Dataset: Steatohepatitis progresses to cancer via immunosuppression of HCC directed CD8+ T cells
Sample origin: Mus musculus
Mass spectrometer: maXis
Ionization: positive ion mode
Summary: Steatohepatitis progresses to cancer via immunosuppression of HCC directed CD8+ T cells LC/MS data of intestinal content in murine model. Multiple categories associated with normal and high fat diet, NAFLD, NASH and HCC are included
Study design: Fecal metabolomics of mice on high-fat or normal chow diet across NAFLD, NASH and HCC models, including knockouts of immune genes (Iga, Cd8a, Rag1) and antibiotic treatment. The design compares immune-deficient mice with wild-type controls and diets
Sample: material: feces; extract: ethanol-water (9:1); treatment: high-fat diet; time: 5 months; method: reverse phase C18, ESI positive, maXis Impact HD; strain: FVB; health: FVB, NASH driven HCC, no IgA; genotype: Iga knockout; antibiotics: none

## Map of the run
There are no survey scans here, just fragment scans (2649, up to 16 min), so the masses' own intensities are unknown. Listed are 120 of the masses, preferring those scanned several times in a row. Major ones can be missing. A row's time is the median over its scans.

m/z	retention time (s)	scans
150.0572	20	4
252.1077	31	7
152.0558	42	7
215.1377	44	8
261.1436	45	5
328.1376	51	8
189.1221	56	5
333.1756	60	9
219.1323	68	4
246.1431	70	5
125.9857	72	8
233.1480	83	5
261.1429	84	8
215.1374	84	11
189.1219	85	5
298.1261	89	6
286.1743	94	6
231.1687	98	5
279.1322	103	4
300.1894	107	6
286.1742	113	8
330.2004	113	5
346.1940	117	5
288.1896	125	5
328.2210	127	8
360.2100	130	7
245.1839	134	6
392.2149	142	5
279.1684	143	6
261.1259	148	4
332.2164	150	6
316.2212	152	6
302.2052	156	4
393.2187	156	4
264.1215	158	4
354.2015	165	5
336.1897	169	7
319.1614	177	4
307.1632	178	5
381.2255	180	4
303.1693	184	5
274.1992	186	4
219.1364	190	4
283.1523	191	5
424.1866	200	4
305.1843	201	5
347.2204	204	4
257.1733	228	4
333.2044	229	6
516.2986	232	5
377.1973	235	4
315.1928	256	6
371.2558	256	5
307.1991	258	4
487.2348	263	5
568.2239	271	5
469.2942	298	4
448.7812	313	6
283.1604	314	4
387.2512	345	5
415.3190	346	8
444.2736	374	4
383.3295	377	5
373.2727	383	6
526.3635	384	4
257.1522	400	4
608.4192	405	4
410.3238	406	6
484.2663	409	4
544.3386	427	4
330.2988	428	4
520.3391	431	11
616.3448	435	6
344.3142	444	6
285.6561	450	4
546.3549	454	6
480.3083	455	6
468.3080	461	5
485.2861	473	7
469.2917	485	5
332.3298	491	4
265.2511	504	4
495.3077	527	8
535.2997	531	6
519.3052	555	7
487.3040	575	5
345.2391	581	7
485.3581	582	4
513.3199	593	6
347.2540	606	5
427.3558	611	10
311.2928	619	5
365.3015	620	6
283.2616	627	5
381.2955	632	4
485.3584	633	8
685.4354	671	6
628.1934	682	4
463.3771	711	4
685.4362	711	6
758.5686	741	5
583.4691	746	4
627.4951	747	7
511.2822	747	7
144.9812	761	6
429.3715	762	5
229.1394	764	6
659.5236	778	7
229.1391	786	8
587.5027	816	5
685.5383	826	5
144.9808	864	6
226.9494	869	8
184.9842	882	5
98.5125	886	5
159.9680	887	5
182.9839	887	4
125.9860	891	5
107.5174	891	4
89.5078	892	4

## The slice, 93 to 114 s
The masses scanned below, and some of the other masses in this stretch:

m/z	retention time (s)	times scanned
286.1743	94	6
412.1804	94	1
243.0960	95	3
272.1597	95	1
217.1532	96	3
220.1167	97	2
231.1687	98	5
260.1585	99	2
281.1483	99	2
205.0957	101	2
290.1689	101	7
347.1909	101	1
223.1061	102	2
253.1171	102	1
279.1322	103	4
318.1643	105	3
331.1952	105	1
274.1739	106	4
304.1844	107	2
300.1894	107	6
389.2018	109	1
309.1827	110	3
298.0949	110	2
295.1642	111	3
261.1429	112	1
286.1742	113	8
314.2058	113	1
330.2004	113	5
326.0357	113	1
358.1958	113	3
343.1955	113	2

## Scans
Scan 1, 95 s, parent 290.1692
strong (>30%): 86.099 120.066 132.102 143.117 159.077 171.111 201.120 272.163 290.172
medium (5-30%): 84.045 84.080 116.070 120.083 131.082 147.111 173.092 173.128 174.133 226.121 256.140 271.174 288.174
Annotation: Ion formula probably C12H24N3O5+. Confidence 0.58.
Chance of each structure for C12H23N3O5 [M+H]+:
Gly-Ile-Thr, CCC(C)C(NC(=O)CN)C(=O)NC(C(=O)O)C(C)O 0.18
Leu-Gly-Thr, CC(C)CC(N)C(=O)NCC(=O)NC(C(=O)O)C(C)O 0.09
Ala-Ser-Ile, CCC(C)C(NC(=O)C(CO)NC(=O)C(C)N)C(=O)O 0.04
Ile-Gly-Thr, CCC(C)C(N)C(=O)NCC(=O)NC(C(=O)O)C(C)O 0.04
something else 0.65
Peaks:
m/z 84.045 C4H6NO+
m/z 84.080 C5H10N+
m/z 116.070 C5H10NO2+
m/z 120.066 C4H10NO3+
m/z 131.082 C5H11N2O2+
m/z 132.102 C6H14NO2+
m/z 143.117 C7H15N2O+
m/z 147.111 C6H15N2O2+
m/z 159.077 C6H11N2O3+
m/z 171.111 C8H15N2O2+
m/z 173.092 C7H13N2O3+
m/z 173.128 C8H17N2O2+
m/z 290.172 C12H24N3O5+ precursor

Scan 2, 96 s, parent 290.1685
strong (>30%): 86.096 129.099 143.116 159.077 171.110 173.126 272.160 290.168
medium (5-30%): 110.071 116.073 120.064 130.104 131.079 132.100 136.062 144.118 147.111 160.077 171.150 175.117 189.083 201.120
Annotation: Likely formula C12H23N3O5 ([M+H]+, ion C12H24N3O5+). A better scan would help confirm this. Confidence 0.73.
Chance of each structure for C12H23N3O5 [M+H]+:
Ser-Ala-Ile, CCC(C)C(NC(=O)C(C)NC(=O)C(N)CO)C(=O)O 0.21
Ala-Ser-Ile, CCC(C)C(NC(=O)C(CO)NC(=O)C(C)N)C(=O)O 0.08
something else 0.71
Peaks:
m/z 86.096 C5H12N+
m/z 110.071 C5H8N3+
m/z 120.064 C4H10NO3+
m/z 132.100 C6H14NO2+
m/z 143.116 C7H15N2O+
m/z 147.111 C6H15N2O2+
m/z 159.077 C6H11N2O3+
m/z 171.110 C8H15N2O2+
m/z 171.150 C9H19N2O+
m/z 173.126 C8H17N2O2+
m/z 201.120 C9H17N2O3+ (loss of C3H7NO2)
m/z 272.160 C12H22N3O4+ (loss of H2O)
m/z 290.168 C12H24N3O5+ precursor

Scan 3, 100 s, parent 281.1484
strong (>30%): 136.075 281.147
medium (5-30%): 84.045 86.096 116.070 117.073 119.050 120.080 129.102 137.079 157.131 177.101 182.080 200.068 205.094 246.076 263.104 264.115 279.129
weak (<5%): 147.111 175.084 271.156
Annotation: [M+H]+ of C14H20N2O4; probably Tyrosyl-Valine, CC(C)C(NC(=O)C(N)Cc1ccc(O)cc1)C(=O)O or a near isomer. Confidence 0.79. Likely class: Carboxylic acids and derivatives.
Peaks:
m/z 84.045 C4H6NO+
m/z 86.096 C5H12N+
m/z 116.070 C5H10NO2+
m/z 119.050 C8H7O+
m/z 120.080 C8H10N+
m/z 129.102 C6H13N2O+
m/z 136.075 C8H10NO+
m/z 147.111 C6H15N2O2+
m/z 157.131 C8H17N2O+
m/z 177.101 C10H13N2O+
m/z 182.080 C9H12NO3+ (loss of C5H9NO)
m/z 200.068 C12H10NO2+
m/z 205.094 C11H13N2O2+ (loss of C3H8O2)
m/z 281.147 C14H21N2O4+ precursor

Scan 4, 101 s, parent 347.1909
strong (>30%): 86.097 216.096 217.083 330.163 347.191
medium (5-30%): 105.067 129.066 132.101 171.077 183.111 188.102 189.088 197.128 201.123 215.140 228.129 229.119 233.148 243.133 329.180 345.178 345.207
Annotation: Likely formula C14H26N4O6 ([M+H]+, ion C14H27N4O6+). Confidence 0.97.
Peaks:
m/z 86.097 C5H12N+
m/z 105.067 C3H9N2O2+
m/z 129.066 C5H9N2O2+
m/z 132.101 C6H14NO2+
m/z 171.077 C7H11N2O3+
m/z 183.111 C9H15N2O2+
m/z 188.102 C7H14N3O3+
m/z 189.088 C7H13N2O4+
m/z 197.128 C10H17N2O2+
m/z 201.123 C9H17N2O3+
m/z 215.140 C10H19N2O3+
m/z 216.096 C8H14N3O4+
m/z 229.119 C10H17N2O4+
m/z 233.148 C10H21N2O4+
m/z 243.133 C11H19N2O4+
m/z 329.180 C14H25N4O5+ (loss of H2O)
m/z 330.163 C14H24N3O6+ (loss of NH3)
m/z 347.191 C14H27N4O6+ precursor

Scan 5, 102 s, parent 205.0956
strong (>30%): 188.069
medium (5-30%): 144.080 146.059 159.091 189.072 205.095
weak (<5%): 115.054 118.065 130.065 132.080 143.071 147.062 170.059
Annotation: C11H12N2O2, seen as [M+H]+. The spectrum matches Tryptophan, NC(Cc1c[nH]c2ccccc12)C(=O)O (MSI level 2). The spectrum does not separate it from O=C(O)CNCc1c[nH]c2ccccc12. Compound class: Indoles and derivatives.
Peaks:
m/z 118.065 C8H8N+ (loss of C3H5NO2)
m/z 132.080 C9H10N+ (loss of C2H3NO2)
m/z 144.080 C10H10N+ (loss of CH3NO2)
m/z 146.059 C9H8NO+ (loss of C2H5NO)
m/z 159.091 C10H11N2+ (loss of CH2O2)
m/z 170.059 C11H8NO+ (loss of H2O + NH3)
m/z 188.069 C11H10NO2+ (loss of NH3)
m/z 205.095 C11H13N2O2+ precursor

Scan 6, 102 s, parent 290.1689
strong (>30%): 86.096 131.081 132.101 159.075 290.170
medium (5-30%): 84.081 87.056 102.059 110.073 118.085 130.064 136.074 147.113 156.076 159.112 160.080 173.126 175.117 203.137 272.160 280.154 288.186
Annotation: Ion formula probably C12H24N3O5+. Confidence 0.61.
Chance of each structure for C12H23N3O5 [M+H]+:
Ser-Ala-Ile, CCC(C)C(NC(=O)C(C)NC(=O)C(N)CO)C(=O)O 0.19
Ala-Ser-Ile, CCC(C)C(NC(=O)C(CO)NC(=O)C(C)N)C(=O)O 0.08
Ser-Ala-Leu, CC(C)CC(NC(=O)C(C)NC(=O)C(N)CO)C(=O)O 0.06
something else 0.67
Peaks:
m/z 84.081 C5H10N+
m/z 86.096 C5H12N+
m/z 87.056 C3H7N2O+
m/z 118.085 C5H12NO2+
m/z 130.064 C9H8N+
m/z 131.081 C5H11N2O2+
m/z 132.101 C6H14NO2+
m/z 136.074 C8H10NO+
m/z 147.113 C6H15N2O2+
m/z 156.076 C6H10N3O2+
m/z 159.075 C6H11N2O3+
m/z 159.112 C7H15N2O2+
m/z 173.126 C8H17N2O2+
m/z 203.137 C9H19N2O3+ (loss of C3H5NO2)
m/z 272.160 C12H22N3O4+ (loss of H2O)
m/z 290.170 C12H24N3O5+ precursor

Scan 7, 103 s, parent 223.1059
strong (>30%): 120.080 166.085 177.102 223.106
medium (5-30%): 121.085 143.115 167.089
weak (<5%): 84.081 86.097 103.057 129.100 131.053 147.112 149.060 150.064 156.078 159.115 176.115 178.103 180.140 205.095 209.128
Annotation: Glycyl-L-phenylalanine, C11H14N2O3, [M+H]+, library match (level 2). SMILES NCC(=O)NC(Cc1ccccc1)C(=O)O. (Organic acids and derivatives / Carboxylic acids and derivatives).
Peaks:
m/z 120.080 C8H10N+ phenylalanine immonium
m/z 149.060 C9H9O2+ from *C(Cc1ccccc1)C(=O)O
m/z 166.085 C9H12NO2+ from *NC(Cc1ccccc1)C(=O)O
m/z 177.102 C10H13N2O+ (loss of CH2O2)
m/z 205.095 C11H13N2O2+ (loss of H2O)
m/z 223.106 C11H15N2O3+ precursor

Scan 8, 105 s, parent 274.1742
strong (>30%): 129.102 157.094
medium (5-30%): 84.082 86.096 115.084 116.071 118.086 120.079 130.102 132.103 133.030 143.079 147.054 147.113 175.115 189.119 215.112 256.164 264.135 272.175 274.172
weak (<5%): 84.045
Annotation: Likely formula C12H23N3O4 ([M+H]+, ion C12H24N3O4+). A better scan would help confirm this. Confidence 0.82.
Chance of each structure for C12H23N3O4 [M+H]+:
Ala-Ala-Leu, CC(C)CC(NC(=O)C(C)NC(=O)C(C)N)C(=O)O 0.31
Ala-Ala-Ile, CCC(C)C(NC(=O)C(C)NC(=O)C(C)N)C(=O)O 0.06
something else 0.63
Peaks:
m/z 84.045 C4H6NO+
m/z 84.082 C5H10N+
m/z 86.096 C5H12N+
m/z 116.071 C5H10NO2+
m/z 118.086 C5H12NO2+
m/z 120.079 C8H10N+
m/z 129.102 C6H13N2O+
m/z 132.103 C6H14NO2+
m/z 133.030 C8H5O2+
m/z 143.079 C6H11N2O2+
m/z 147.054 C8H7N2O+
m/z 147.113 C6H15N2O2+
m/z 256.164 C12H22N3O3+ (loss of H2O)
m/z 274.172 C12H24N3O4+ precursor

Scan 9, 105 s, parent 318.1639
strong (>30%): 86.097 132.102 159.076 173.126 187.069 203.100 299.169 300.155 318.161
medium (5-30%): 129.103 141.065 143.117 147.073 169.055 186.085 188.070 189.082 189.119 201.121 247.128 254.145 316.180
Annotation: Likely formula C13H23N3O6 ([M+H]+, ion C13H24N3O6+). Confidence 0.96.
Peaks:
m/z 86.097 C5H12N+
m/z 129.103 C6H13N2O+
m/z 132.102 C6H14NO2+
m/z 141.065 C6H9N2O2+
m/z 143.117 C7H15N2O+
m/z 159.076 C6H11N2O3+
m/z 173.126 C8H17N2O2+
m/z 186.085 C7H12N3O3+
m/z 187.069 C7H11N2O4+
m/z 201.121 C9H17N2O3+
m/z 203.100 C8H15N2O4+
m/z 247.128 C10H19N2O5+ (loss of C3H5NO)
m/z 300.155 C13H22N3O5+ (loss of H2O)
m/z 318.161 C13H24N3O6+ precursor

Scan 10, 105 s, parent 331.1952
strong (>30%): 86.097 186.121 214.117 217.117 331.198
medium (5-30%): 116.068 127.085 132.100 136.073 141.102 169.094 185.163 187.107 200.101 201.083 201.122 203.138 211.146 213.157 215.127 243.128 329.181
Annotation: Likely formula C14H26N4O5 ([M+H]+, ion C14H27N4O5+). Confidence 0.94.
Peaks:
m/z 86.097 C5H12N+
m/z 127.085 C6H11N2O+
m/z 132.100 C6H14NO2+
m/z 141.102 C7H13N2O+
m/z 185.163 C10H21N2O+
m/z 186.121 C8H16N3O2+
m/z 187.107 C8H15N2O3+
m/z 200.101 C8H14N3O3+
m/z 201.122 C9H17N2O3+
m/z 203.138 C9H19N2O3+
m/z 213.157 C11H21N2O2+
m/z 214.117 C9H16N3O3+
m/z 217.117 C9H17N2O4+
m/z 331.198 C14H27N4O5+ precursor

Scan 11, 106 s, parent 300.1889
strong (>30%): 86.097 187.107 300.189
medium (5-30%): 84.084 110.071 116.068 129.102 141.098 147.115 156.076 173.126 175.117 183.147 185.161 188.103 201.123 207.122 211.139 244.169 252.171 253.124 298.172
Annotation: Likely formula C14H25N3O4 ([M+H]+, ion C14H26N3O4+). Confidence 0.92.
Chance of each structure for C14H25N3O4 [M+H]+:
Ile-Pro-Ala, CCC(C)C(N)C(=O)N1CCCC1C(=O)NC(C)C(=O)O 0.14
Leu-Pro-Ala, CC(C)CC(N)C(=O)N1CCCC1C(=O)NC(C)C(=O)O 0.10
something else 0.76
Peaks:
m/z 86.097 C5H12N+
m/z 110.071 C5H8N3+
m/z 116.068 C5H10NO2+
m/z 129.102 C6H13N2O+
m/z 147.115 C11H15+
m/z 156.076 C6H10N3O2+
m/z 173.126 C8H17N2O2+
m/z 183.147 C10H19N2O+
m/z 187.107 C8H15N2O3+
m/z 188.103 C7H14N3O3+
m/z 201.123 C9H17N2O3+ (loss of C5H9NO)
m/z 252.171 C13H22N3O2+ (loss of CH4O2)
m/z 300.189 C14H26N3O4+ precursor

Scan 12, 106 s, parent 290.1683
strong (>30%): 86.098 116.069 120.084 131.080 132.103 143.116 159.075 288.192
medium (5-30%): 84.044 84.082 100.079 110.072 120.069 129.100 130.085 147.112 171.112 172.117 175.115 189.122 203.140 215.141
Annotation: Likely formula C12H23N3O5 ([M+H]+, ion C12H24N3O5+). A better scan would help confirm this. Confidence 0.91.
Peaks:
m/z 84.044 C4H6NO+
m/z 84.082 C5H10N+
m/z 116.069 C5H10NO2+
m/z 129.100 C6H13N2O+
m/z 130.085 C6H12NO2+
m/z 131.080 C5H11N2O2+
m/z 143.116 C7H15N2O+
m/z 147.112 C6H15N2O2+
m/z 159.075 C6H11N2O3+
m/z 171.112 C8H15N2O2+
m/z 189.122 C8H17N2O3+

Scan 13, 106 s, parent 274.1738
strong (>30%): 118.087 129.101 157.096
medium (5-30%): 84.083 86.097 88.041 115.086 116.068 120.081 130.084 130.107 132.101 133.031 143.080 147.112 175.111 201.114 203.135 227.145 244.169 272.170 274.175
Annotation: Likely formula C12H23N3O4 ([M+H]+, ion C12H24N3O4+). Confidence 0.96.
Peaks:
m/z 86.097 C5H12N+
m/z 115.086 C5H11N2O+
m/z 116.068 C5H10NO2+
m/z 118.087 C5H12NO2+
m/z 120.081 C8H10N+
m/z 129.101 C6H13N2O+
m/z 130.084 C6H12NO2+
m/z 132.101 C6H14NO2+
m/z 143.080 C6H11N2O2+
m/z 147.112 C6H15N2O2+
m/z 157.096 C7H13N2O2+
m/z 274.175 C12H24N3O4+ precursor

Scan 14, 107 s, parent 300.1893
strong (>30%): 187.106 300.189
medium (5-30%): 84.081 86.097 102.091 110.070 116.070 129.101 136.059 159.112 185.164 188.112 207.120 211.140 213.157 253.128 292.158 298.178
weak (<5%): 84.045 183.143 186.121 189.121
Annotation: Likely formula C14H25N3O4 ([M+H]+, ion C14H26N3O4+). Confidence 0.74.
Peaks:
m/z 84.045 C4H6NO+
m/z 84.081 C5H10N+
m/z 86.097 C5H12N+
m/z 102.091 C5H12NO+
m/z 110.070 C5H8N3+
m/z 116.070 C5H10NO2+
m/z 129.101 C6H13N2O+
m/z 136.059 C4H10NO4+
m/z 159.112 C7H15N2O2+
m/z 185.164 C10H21N2O+
m/z 187.106 C8H15N2O3+
m/z 213.157 C11H21N2O2+ (loss of C3H5NO2)
m/z 300.189 C14H26N3O4+ precursor

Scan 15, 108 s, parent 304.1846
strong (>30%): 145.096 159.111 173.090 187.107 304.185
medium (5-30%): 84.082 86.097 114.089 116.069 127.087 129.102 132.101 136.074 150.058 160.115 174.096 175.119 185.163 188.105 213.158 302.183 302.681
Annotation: Likely formula C13H25N3O5 ([M+H]+, ion C13H26N3O5+). Confidence 0.89.
Peaks:
m/z 84.082 C5H10N+
m/z 86.097 C5H12N+
m/z 114.089 C6H12NO+
m/z 116.069 C5H10NO2+
m/z 127.087 C6H11N2O+
m/z 129.102 C6H13N2O+
m/z 132.101 C6H14NO2+
m/z 136.074 C8H10NO+
m/z 145.096 C6H13N2O2+
m/z 159.111 C7H15N2O2+
m/z 173.090 C7H13N2O3+
m/z 185.163 C10H21N2O+
m/z 187.107 C8H15N2O3+
m/z 188.105 C12H14NO+
m/z 213.158 C11H21N2O2+ (loss of C2H5NO3)
m/z 304.185 C13H26N3O5+ precursor

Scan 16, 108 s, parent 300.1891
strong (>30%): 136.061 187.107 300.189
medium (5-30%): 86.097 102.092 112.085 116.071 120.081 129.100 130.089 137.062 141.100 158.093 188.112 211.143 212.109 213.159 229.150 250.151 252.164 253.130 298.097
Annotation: Likely formula C14H25N3O4 ([M+H]+, ion C14H26N3O4+). Confidence 0.78.
Peaks:
m/z 86.097 C5H12N+
m/z 102.092 C5H12NO+
m/z 112.085 C5H10N3+
m/z 116.071 C5H10NO2+
m/z 120.081 C8H10N+
m/z 129.100 C6H13N2O+
m/z 136.061 C4H10NO4+
m/z 141.100 C7H13N2O+
m/z 187.107 C8H15N2O3+
m/z 211.143 C11H19N2O2+ (loss of C3H7NO2)
m/z 213.159 C11H21N2O2+ (loss of C3H5NO2)
m/z 300.189 C14H26N3O4+ precursor

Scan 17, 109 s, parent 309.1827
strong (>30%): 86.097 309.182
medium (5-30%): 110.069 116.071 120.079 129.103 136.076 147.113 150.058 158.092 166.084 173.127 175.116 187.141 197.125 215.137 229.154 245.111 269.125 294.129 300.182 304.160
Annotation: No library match. No confident formula. Low-mass fragments fit 116.071 C5H10NO2+, 86.097 C5H12N+. Commonly read as 86.097 (leucine or isoleucine immonium), though other structures fit.

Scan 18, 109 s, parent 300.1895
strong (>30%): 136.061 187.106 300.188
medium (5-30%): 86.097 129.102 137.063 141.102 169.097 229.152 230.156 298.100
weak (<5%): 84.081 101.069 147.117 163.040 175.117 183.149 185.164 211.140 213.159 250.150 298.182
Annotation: Ion formula probably C14H26N3O4+. Confidence 0.51.
Chance of each structure for C14H25N3O4 [M+H]+:
Ala-Pro-Ile, CCC(C)C(NC(=O)C1CCCN1C(=O)C(C)N)C(=O)O 0.07
Ala-Pro-Leu, CC(C)CC(NC(=O)C1CCCN1C(=O)C(C)N)C(=O)O 0.04
something else 0.89
Peaks:
m/z 86.097 C5H12N+
m/z 129.102 C6H13N2O+
m/z 136.061 C4H10NO4+
m/z 141.102 C7H13N2O+
m/z 169.097 C8H13N2O2+
m/z 183.149 C10H19N2O+
m/z 187.106 C8H15N2O3+
m/z 213.159 C11H21N2O2+ (loss of C3H5NO2)
m/z 229.152 C11H21N2O3+ (loss of C3H5NO)
m/z 300.188 C14H26N3O4+ precursor

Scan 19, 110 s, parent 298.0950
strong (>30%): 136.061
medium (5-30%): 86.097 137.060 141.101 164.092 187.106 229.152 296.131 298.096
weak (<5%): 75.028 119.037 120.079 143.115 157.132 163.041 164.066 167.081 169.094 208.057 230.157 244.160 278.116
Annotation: [M+H]+ of C11H15N5O3S; probably 5'-methylthioadenosine, CSCC1OC(n2cnc3c(N)ncnc32)C(O)C1O or a near isomer. Confidence 0.86.
Chance of each structure for C11H15N5O3S [M+H]+:
5'-methylthioadenosine, CSCC1OC(n2cnc3c(N)ncnc32)C(O)C1O 0.44
CSC1C(O)C(CO)OC1n1cnc2c(N)ncnc21 0.06
CC1(n2cnc3c(N)ncnc32)OC(CO)C(O)C1S 0.05
something else 0.45
Peaks:
m/z 86.097 C5H12N+
m/z 136.061 C5H6N5+
m/z 137.060 C8H9O2+
m/z 141.101 C7H13N2O+
m/z 163.041 C6H11O3S+
m/z 164.092 C7H10N5+
m/z 298.096 C11H16N5O3S+ precursor

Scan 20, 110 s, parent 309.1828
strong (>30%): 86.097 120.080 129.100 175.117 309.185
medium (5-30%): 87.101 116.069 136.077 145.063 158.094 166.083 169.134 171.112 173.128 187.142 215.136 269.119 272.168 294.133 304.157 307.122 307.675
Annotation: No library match. No confident formula. Low-mass fragments fit 116.069 C5H10NO2+, 86.097 C5H12N+. Commonly read as 86.097 (leucine or isoleucine immonium), though other structures fit.

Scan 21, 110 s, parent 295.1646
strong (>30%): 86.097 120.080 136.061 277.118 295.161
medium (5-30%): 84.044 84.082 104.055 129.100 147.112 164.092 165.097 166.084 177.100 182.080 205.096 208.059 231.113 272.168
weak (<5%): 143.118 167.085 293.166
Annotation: [M+H]+ of C15H22N2O4; probably H-Leu-Tyr-OH, CC(C)CC(N)C(=O)NC(Cc1ccc(O)cc1)C(=O)O or a near isomer. Confidence 0.78. Likely class: Carboxylic acids and derivatives.
Chance of each structure for C15H22N2O4 [M+H]+:
H-Leu-Tyr-OH, CC(C)CC(N)C(=O)NC(Cc1ccc(O)cc1)C(=O)O 0.20
Ile-Tyr, CCC(C)C(N)C(=O)NC(Cc1ccc(O)cc1)C(=O)O 0.10
something else 0.70
Peaks:
m/z 84.044 C4H6NO+
m/z 84.082 C5H10N+
m/z 86.097 C5H12N+
m/z 120.080 C8H10N+
m/z 129.100 C6H13N2O+
m/z 136.061 C4H10NO4+
m/z 143.118 C7H15N2O+
m/z 147.112 C6H15N2O2+
m/z 164.092 C6H14NO4+
m/z 166.084 C9H12NO2+
m/z 177.100 C10H13N2O+
m/z 182.080 C9H12NO3+
m/z 205.096 C11H13N2O2+ (loss of C4H10O2)
m/z 208.059 C10H10NO4+ (loss of C5H13N)
m/z 231.113 C13H15N2O2+
m/z 295.161 C15H23N2O4+ precursor

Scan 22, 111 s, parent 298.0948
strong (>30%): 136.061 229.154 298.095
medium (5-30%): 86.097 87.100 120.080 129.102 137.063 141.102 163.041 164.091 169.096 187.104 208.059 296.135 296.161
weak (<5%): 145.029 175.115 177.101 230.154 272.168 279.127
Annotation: [M+H]+ of C11H15N5O3S, probably 5'-methylthioadenosine, CSCC1OC(n2cnc3c(N)ncnc32)C(O)C1O. Confidence 0.77. Likely class: 5'-deoxyribonucleosides.
Chance of each structure for C11H15N5O3S [M+H]+:
5'-methylthioadenosine, CSCC1OC(n2cnc3c(N)ncnc32)C(O)C1O 0.77
CSC1C(O)C(CO)OC1n1cnc2c(N)ncnc21 0.05
something else 0.18
Peaks:
m/z 86.097 C5H12N+
m/z 120.080 C8H10N+
m/z 129.102 C6H13N2O+
m/z 136.061 C5H6N5+ protonated adenine
m/z 141.102 C7H13N2O+
m/z 163.041 C6H11O3S+ from *C1OC(CSC)C(O)C1O
m/z 164.091 C7H10N5+
m/z 169.096 C8H13N2O2+
m/z 208.059 C11H6N5+
m/z 298.095 C11H16N5O3S+ precursor

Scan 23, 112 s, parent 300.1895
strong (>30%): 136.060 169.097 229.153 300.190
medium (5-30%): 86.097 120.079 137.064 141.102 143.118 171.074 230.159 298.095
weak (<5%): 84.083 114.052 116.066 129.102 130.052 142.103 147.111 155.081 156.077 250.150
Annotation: Tentatively Ala-Pro-Ile, CCC(C)C(NC(=O)C1CCCN1C(=O)C(C)N)C(=O)O or a related isomer (C14H25N3O4, [M+H]+). Confidence 0.51.
Chance of each structure for C14H25N3O4 [M+H]+:
Ala-Pro-Ile, CCC(C)C(NC(=O)C1CCCN1C(=O)C(C)N)C(=O)O 0.39
Ala-Pro-Leu, CC(C)CC(NC(=O)C1CCCN1C(=O)C(C)N)C(=O)O 0.18
something else 0.43
Peaks:
m/z 86.097 C5H12N+
m/z 120.079 C8H10N+
m/z 136.060 C4H10NO4+
m/z 141.102 C7H13N2O+
m/z 143.118 C7H15N2O+
m/z 147.111 C6H15N2O2+
m/z 156.077 C6H10N3O2+
m/z 169.097 C8H13N2O2+
m/z 171.074 C7H11N2O3+
m/z 229.153 C11H21N2O3+ (loss of C3H5NO)
m/z 300.190 C14H26N3O4+ precursor

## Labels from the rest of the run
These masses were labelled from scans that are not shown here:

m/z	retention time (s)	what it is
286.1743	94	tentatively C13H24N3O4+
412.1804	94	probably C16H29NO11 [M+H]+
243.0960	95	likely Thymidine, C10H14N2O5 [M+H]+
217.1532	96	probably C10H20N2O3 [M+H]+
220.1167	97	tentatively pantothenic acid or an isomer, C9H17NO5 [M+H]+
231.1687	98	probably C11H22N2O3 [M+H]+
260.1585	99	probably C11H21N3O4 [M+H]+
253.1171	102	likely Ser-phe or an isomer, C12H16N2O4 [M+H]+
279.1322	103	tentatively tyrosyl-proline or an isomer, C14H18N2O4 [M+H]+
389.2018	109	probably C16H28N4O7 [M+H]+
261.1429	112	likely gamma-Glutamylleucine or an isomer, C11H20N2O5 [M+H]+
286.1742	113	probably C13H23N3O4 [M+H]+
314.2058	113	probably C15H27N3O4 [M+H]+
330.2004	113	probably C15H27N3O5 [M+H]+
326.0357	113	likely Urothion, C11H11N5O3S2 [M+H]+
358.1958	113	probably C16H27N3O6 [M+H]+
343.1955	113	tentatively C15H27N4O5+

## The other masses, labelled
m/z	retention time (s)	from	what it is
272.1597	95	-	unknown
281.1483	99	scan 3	likely Tyrosyl-Valine or an isomer, C14H20N2O4 [M+H]+
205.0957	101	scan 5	putatively Tryptophan or an isomer, C11H12N2O2 [M+H]+
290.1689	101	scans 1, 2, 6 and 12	probably C12H23N3O5 [M+H]+
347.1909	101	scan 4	probably C14H26N4O6 [M+H]+
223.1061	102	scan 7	putatively Glycyl-L-phenylalanine, C11H14N2O3 [M+H]+
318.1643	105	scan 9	probably C13H23N3O6 [M+H]+
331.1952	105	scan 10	probably C14H26N4O5 [M+H]+
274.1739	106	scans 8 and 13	probably C12H23N3O4 [M+H]+
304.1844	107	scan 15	probably C13H25N3O5 [M+H]+
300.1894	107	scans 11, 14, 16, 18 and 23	tentatively Ala-Pro-Ile or an isomer, C14H25N3O4 [M+H]+
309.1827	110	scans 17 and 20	unknown
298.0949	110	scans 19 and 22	likely 5'-methylthioadenosine or an isomer, C11H15N5O3S [M+H]+
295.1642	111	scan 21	likely H-Leu-Tyr-OH or an isomer, C15H22N2O4 [M+H]+